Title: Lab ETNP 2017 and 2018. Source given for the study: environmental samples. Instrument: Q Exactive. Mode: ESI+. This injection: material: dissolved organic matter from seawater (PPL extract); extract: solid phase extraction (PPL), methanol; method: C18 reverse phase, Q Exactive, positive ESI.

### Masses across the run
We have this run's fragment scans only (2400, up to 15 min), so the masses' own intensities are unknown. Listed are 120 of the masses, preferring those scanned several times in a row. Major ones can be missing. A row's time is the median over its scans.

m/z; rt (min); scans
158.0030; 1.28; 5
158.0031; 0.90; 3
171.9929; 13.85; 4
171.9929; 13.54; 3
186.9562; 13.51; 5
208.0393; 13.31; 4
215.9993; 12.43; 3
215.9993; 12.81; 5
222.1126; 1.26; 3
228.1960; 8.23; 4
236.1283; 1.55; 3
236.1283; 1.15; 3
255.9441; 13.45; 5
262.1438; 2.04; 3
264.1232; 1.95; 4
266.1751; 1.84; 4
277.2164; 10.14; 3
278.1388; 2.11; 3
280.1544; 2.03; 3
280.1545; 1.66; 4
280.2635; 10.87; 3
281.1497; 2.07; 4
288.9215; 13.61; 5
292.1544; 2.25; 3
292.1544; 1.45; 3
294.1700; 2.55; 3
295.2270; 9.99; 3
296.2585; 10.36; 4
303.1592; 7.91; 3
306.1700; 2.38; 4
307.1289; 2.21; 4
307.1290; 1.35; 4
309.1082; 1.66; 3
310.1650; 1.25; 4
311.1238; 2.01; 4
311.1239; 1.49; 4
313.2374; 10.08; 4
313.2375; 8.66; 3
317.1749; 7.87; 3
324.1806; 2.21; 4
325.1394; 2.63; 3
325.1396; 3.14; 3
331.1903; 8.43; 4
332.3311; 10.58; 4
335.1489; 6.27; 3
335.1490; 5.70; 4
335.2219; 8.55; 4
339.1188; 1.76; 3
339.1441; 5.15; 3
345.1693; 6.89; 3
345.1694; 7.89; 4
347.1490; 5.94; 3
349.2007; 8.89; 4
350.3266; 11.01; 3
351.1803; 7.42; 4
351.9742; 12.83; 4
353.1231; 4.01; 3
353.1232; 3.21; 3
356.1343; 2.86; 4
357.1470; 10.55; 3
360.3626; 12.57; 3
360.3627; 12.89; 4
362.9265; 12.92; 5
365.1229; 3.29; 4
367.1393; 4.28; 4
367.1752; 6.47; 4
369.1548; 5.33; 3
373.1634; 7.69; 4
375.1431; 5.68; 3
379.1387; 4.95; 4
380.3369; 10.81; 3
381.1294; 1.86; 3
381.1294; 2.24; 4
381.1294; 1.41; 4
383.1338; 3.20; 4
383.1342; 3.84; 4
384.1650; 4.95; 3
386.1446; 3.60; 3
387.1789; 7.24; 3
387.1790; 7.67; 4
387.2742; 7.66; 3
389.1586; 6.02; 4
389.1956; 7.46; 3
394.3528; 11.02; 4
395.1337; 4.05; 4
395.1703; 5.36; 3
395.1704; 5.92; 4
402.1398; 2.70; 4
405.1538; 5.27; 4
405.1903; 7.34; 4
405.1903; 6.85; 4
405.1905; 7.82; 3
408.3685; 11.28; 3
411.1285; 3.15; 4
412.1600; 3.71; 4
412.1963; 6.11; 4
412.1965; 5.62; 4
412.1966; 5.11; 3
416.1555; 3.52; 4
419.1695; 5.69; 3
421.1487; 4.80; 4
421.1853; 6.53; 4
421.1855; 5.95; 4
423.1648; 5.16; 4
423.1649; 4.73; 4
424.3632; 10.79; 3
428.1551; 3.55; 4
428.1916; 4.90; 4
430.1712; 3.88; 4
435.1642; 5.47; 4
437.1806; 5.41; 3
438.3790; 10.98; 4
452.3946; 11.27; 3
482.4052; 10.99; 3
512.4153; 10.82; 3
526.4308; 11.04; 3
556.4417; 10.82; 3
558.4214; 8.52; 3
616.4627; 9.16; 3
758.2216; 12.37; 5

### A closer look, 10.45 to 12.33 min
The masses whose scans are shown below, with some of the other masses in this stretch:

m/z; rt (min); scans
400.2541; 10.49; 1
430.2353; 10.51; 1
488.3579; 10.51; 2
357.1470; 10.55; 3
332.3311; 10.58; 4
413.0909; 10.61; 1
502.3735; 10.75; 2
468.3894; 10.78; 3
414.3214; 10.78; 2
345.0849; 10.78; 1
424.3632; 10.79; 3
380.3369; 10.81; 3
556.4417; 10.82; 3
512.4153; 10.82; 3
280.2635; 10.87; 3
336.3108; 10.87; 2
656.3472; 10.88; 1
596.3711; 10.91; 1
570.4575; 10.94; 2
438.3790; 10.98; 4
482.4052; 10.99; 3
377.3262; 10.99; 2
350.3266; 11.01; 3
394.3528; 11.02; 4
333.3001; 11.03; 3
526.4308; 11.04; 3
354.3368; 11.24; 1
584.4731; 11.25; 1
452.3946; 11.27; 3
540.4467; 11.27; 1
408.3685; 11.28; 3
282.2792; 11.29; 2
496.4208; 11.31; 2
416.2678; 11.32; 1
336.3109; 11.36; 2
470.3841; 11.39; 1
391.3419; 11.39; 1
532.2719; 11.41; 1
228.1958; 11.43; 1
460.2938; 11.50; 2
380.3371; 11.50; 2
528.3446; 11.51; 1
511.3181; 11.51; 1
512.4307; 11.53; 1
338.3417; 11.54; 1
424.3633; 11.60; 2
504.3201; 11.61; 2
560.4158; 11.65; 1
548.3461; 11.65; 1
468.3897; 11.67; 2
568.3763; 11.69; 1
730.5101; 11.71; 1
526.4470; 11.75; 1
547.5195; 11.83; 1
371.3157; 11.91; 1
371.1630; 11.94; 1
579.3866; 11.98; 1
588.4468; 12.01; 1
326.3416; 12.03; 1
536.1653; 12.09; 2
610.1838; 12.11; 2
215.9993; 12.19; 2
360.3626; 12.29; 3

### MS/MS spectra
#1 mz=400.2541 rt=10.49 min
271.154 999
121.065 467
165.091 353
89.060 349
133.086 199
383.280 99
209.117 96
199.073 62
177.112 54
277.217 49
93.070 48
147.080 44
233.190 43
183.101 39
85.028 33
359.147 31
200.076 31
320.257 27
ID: Tentative composition C18H40O7P+. The selected precursor is its M+1 isotope peak.

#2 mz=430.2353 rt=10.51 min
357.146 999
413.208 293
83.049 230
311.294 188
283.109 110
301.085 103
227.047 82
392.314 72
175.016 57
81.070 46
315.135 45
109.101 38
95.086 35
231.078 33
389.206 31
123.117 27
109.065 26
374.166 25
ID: Precursor loses NH3 to 413.208. Tentative composition C21H37NO6P+.

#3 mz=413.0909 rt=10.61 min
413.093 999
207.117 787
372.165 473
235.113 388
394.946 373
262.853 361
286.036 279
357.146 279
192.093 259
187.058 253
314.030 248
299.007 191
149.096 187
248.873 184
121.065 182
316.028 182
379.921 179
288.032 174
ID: Fragments with one fitting formula: 149.096 C10H13O+, 121.065 C8H9O+.

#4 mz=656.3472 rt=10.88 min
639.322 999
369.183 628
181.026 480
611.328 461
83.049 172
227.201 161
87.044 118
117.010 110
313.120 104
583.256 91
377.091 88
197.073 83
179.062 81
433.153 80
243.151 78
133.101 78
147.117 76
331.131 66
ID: Precursor loses NH3 to 639.322. Fragments with one fitting formula: 147.117 C11H15+, 133.101 C10H13+, 87.044 C4H7O2+, 83.049 C5H7O+. Candidate ion formulas, none certain: C33H56NO8P2+, score 0.29.

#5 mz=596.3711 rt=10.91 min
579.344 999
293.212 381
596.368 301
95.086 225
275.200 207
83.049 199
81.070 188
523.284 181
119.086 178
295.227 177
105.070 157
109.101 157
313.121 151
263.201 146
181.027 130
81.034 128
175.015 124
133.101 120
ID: Precursor loses NH3 to 579.344. Fragments with one fitting formula: 119.086 C9H11+, 105.070 C8H9+, 95.086 C7H11+, 83.049 C5H7O+, 81.070 C6H9+. Candidate ion formulas, none certain: C34H50N3O6+, score 0.21.

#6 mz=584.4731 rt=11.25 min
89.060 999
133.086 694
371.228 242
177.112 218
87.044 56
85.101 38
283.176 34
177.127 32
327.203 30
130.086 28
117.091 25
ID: Tentatively CCCCCCCCCCCCCCOCCOCCOCCOCCOCCOCCOCCOCCO or a related isomer (C30H62O9, [M+NH4]+). Likely class: Organooxygen compounds.

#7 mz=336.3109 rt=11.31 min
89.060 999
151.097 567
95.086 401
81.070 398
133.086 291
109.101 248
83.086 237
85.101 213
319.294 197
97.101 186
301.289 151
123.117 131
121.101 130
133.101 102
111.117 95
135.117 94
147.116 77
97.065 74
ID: [M+NH4]+ of C18H38O4; probably Triethylene Glycol Monododecyl Ether, CCCCCCCCCCCCOCCOCCOCCO or a near isomer. Likely class: Organooxygen compounds.

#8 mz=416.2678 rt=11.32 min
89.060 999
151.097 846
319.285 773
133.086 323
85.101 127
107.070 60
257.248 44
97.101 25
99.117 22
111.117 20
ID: [M+NH4]+ of C18H38O7S; probably 2-[2-(2-dodecoxyethoxy)ethoxy]ethyl hydrogen sulfate, CCCCCCCCCCCCOCCOCCOCCOS(=O)(=O)O or a near isomer. Likely class: Organic sulfuric acids and derivatives.

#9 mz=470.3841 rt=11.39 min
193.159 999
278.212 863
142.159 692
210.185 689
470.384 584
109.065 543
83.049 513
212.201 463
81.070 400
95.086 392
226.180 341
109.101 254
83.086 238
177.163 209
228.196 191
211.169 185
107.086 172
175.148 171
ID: Ion formula C27H52NO5+; adduct and structure open. This scan alone may not settle the call.

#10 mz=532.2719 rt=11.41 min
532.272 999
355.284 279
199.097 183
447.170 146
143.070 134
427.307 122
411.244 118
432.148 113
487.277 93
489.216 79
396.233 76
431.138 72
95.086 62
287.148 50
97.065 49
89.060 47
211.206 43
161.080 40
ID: Fragments with one fitting formula: 143.070 C7H11O3+, 97.065 C6H9O+, 95.086 C7H11+, 89.060 C4H9O2+.

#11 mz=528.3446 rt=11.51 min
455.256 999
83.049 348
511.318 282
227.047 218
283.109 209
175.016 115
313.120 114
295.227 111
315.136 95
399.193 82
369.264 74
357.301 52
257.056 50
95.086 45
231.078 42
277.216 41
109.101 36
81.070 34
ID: Likely formula C28H47O6P ([M+NH4]+, ion C28H51NO6P+).

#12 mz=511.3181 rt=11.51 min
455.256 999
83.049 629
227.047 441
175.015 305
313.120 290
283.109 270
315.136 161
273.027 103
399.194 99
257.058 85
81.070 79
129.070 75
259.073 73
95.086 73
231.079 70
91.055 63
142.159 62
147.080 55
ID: Appears at about the same time as scan 11, and the two masses fit one molecule, C28H47O6P, as [M+NH4]+ there and [M+H]+ here. So this ion is probably C28H48O6P+.

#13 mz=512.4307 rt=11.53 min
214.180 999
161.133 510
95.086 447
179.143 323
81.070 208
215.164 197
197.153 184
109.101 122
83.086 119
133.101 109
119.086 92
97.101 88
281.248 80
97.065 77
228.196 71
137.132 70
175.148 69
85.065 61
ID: Ion formula C30H58NO5+; adduct and structure open.

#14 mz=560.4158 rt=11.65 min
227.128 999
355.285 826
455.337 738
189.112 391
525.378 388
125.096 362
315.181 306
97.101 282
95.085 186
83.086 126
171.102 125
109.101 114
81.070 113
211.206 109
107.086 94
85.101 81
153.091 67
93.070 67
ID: Precursor loses H2O + NH3 to 525.378. Tentative composition C30H58NO8+.

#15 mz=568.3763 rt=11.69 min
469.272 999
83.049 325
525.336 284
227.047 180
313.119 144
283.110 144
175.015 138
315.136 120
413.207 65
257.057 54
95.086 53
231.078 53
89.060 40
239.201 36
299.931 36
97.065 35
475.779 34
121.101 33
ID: Fragments with one fitting formula: 95.086 C7H11+, 83.049 C5H7O+. Candidate ion formulas, none certain: C31H55NO6P+, score 0.86. If right, neutral C31H54NO6P, [M+H]+.

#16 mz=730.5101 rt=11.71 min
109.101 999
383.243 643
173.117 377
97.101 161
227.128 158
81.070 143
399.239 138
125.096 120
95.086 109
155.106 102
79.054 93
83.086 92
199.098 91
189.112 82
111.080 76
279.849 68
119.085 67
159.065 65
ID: Likely formula C39H68O11 ([M+NH4]+, ion C39H72NO11+).

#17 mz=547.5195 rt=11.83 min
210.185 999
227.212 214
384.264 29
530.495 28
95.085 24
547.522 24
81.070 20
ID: The ion is best explained as C35H67N2O2+.

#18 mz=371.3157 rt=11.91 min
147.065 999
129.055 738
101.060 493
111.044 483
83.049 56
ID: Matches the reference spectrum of Di(2-ethylhexyl) adipate. Formula C22H42O4, ion [M+H]+, structure CCCCC(CC)COC(=O)CCCCC(=O)OCC(CC)CCCC. A positional isomer or stereoisomer could give the same spectrum.

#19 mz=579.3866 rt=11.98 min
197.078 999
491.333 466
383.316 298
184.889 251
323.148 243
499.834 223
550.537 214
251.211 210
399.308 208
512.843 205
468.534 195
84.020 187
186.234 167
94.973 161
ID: Likely formula C31H56O8 ([M+Na]+, ion C31H56NaO8+). This scan alone may not settle the call.

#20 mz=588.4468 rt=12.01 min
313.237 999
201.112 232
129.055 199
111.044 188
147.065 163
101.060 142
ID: Likely formula C32H58O8 ([M+NH4]+, ion C32H62NO8+).

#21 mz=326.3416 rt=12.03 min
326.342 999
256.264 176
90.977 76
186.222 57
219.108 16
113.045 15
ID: Ion formula C21H44NO+; adduct and structure open.

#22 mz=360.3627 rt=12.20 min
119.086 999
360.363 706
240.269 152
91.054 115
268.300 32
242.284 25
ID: Ion formula C25H46N+; adduct and structure open. Likely class: Benzene and substituted derivatives.

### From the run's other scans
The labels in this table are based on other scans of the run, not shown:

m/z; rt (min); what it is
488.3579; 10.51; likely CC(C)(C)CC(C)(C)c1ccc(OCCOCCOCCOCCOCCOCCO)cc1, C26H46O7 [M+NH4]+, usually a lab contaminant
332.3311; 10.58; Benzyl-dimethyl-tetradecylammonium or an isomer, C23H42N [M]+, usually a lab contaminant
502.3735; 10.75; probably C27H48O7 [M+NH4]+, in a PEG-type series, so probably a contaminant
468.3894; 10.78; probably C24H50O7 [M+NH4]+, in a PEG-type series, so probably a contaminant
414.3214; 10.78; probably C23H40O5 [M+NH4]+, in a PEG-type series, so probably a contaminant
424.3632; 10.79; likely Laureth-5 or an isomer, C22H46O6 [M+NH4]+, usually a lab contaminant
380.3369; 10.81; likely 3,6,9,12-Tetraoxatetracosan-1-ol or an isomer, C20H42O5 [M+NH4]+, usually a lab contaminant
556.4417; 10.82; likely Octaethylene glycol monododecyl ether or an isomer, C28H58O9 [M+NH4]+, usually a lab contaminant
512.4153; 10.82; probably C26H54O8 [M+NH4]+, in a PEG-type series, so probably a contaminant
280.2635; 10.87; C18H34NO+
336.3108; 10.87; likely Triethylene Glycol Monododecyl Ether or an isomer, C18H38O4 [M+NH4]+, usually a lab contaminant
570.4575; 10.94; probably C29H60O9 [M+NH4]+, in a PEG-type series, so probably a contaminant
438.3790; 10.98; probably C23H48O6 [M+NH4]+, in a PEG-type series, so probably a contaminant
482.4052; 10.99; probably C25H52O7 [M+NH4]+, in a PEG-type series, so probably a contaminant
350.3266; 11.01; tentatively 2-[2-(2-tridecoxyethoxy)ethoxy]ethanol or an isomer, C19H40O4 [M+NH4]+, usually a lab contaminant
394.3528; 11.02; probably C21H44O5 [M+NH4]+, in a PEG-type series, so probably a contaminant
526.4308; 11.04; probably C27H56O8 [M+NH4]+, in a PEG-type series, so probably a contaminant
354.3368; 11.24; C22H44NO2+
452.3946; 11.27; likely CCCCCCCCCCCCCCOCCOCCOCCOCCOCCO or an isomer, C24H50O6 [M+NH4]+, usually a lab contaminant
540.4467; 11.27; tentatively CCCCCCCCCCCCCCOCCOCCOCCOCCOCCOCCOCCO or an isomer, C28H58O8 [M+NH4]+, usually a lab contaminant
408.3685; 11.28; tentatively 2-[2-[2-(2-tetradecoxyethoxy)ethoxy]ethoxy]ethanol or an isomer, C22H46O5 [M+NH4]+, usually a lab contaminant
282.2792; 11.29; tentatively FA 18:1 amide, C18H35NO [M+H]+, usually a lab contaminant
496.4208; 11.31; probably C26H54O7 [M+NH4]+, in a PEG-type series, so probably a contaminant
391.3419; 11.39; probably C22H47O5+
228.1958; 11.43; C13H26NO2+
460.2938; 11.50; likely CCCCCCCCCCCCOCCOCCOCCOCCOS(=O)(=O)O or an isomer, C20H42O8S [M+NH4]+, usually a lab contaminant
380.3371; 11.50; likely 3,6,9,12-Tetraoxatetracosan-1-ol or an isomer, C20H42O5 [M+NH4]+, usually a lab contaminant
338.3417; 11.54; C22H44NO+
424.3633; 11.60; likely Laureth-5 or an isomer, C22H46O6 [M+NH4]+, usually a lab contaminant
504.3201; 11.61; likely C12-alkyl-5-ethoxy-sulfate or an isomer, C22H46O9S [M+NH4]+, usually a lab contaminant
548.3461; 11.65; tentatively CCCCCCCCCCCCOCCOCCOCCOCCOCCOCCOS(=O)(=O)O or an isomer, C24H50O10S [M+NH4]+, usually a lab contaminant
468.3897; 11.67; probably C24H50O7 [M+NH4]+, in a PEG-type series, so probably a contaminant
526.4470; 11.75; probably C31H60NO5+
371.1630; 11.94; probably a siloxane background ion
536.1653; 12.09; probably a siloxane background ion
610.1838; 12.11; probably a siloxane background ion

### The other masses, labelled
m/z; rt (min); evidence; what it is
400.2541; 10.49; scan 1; perhaps an isotope peak of C18H40O7P+
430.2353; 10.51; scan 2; tentatively C21H37NO6P+
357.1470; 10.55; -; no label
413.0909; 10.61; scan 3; no label
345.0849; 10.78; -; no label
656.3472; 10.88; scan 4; no label
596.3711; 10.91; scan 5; no label
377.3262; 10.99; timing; probably [M+H]+ of the molecule that gives 394.3528 (C21H44O5), in a PEG-type series, so probably a contaminant
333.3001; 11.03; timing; probably [M+H]+ of the molecule that gives 350.3266 (tentatively 2-[2-(2-tridecoxyethoxy)ethoxy]ethanol or an isomer), usually a lab contaminant
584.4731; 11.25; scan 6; tentatively CCCCCCCCCCCCCCOCCOCCOCCOCCOCCOCCOCCOCCO or an isomer, C30H62O9 [M+NH4]+, usually a lab contaminant
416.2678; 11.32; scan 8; likely 2-[2-(2-dodecoxyethoxy)ethoxy]ethyl hydrogen sulfate or an isomer, C18H38O7S [M+NH4]+, usually a lab contaminant
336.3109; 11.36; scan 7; likely Triethylene Glycol Monododecyl Ether or an isomer, C18H38O4 [M+NH4]+, usually a lab contaminant
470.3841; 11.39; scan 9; probably C27H52NO5+
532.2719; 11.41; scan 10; no label
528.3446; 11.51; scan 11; probably C28H47O6P [M+NH4]+
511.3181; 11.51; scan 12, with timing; probably [M+H]+ of the molecule that gives 528.3446 (C28H47O6P)
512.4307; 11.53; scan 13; C30H58NO5+
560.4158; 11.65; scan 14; tentatively C30H58NO8+
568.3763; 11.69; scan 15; no label
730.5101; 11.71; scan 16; probably C39H68O11 [M+NH4]+
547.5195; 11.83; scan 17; C35H67N2O2+
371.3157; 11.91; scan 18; putatively Di(2-ethylhexyl) adipate, C22H42O4 [M+H]+, usually a lab contaminant
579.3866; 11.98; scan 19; probably C31H56O8 [M+Na]+
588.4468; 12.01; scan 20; probably C32H58O8 [M+NH4]+
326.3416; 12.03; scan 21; C21H44NO+
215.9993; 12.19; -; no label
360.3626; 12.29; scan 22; C25H46N+

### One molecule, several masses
- At 11.01 min, 2 masses probably come from one molecule, tentatively 2-[2-(2-tridecoxyethoxy)ethoxy]ethanol or an isomer (C19H40O4), usually a lab contaminant: 350.3266 [M+NH4]+ and 333.3001 [M+H]+.
- At 11.02 min, 2 masses probably come from one molecule, C21H44O5, in a PEG-type series, so probably a contaminant: 394.3528 [M+NH4]+ and 377.3262 [M+H]+.
- At 11.51 min, 2 masses probably come from one molecule, C28H47O6P: 528.3446 [M+NH4]+ and 511.3181 [M+H]+.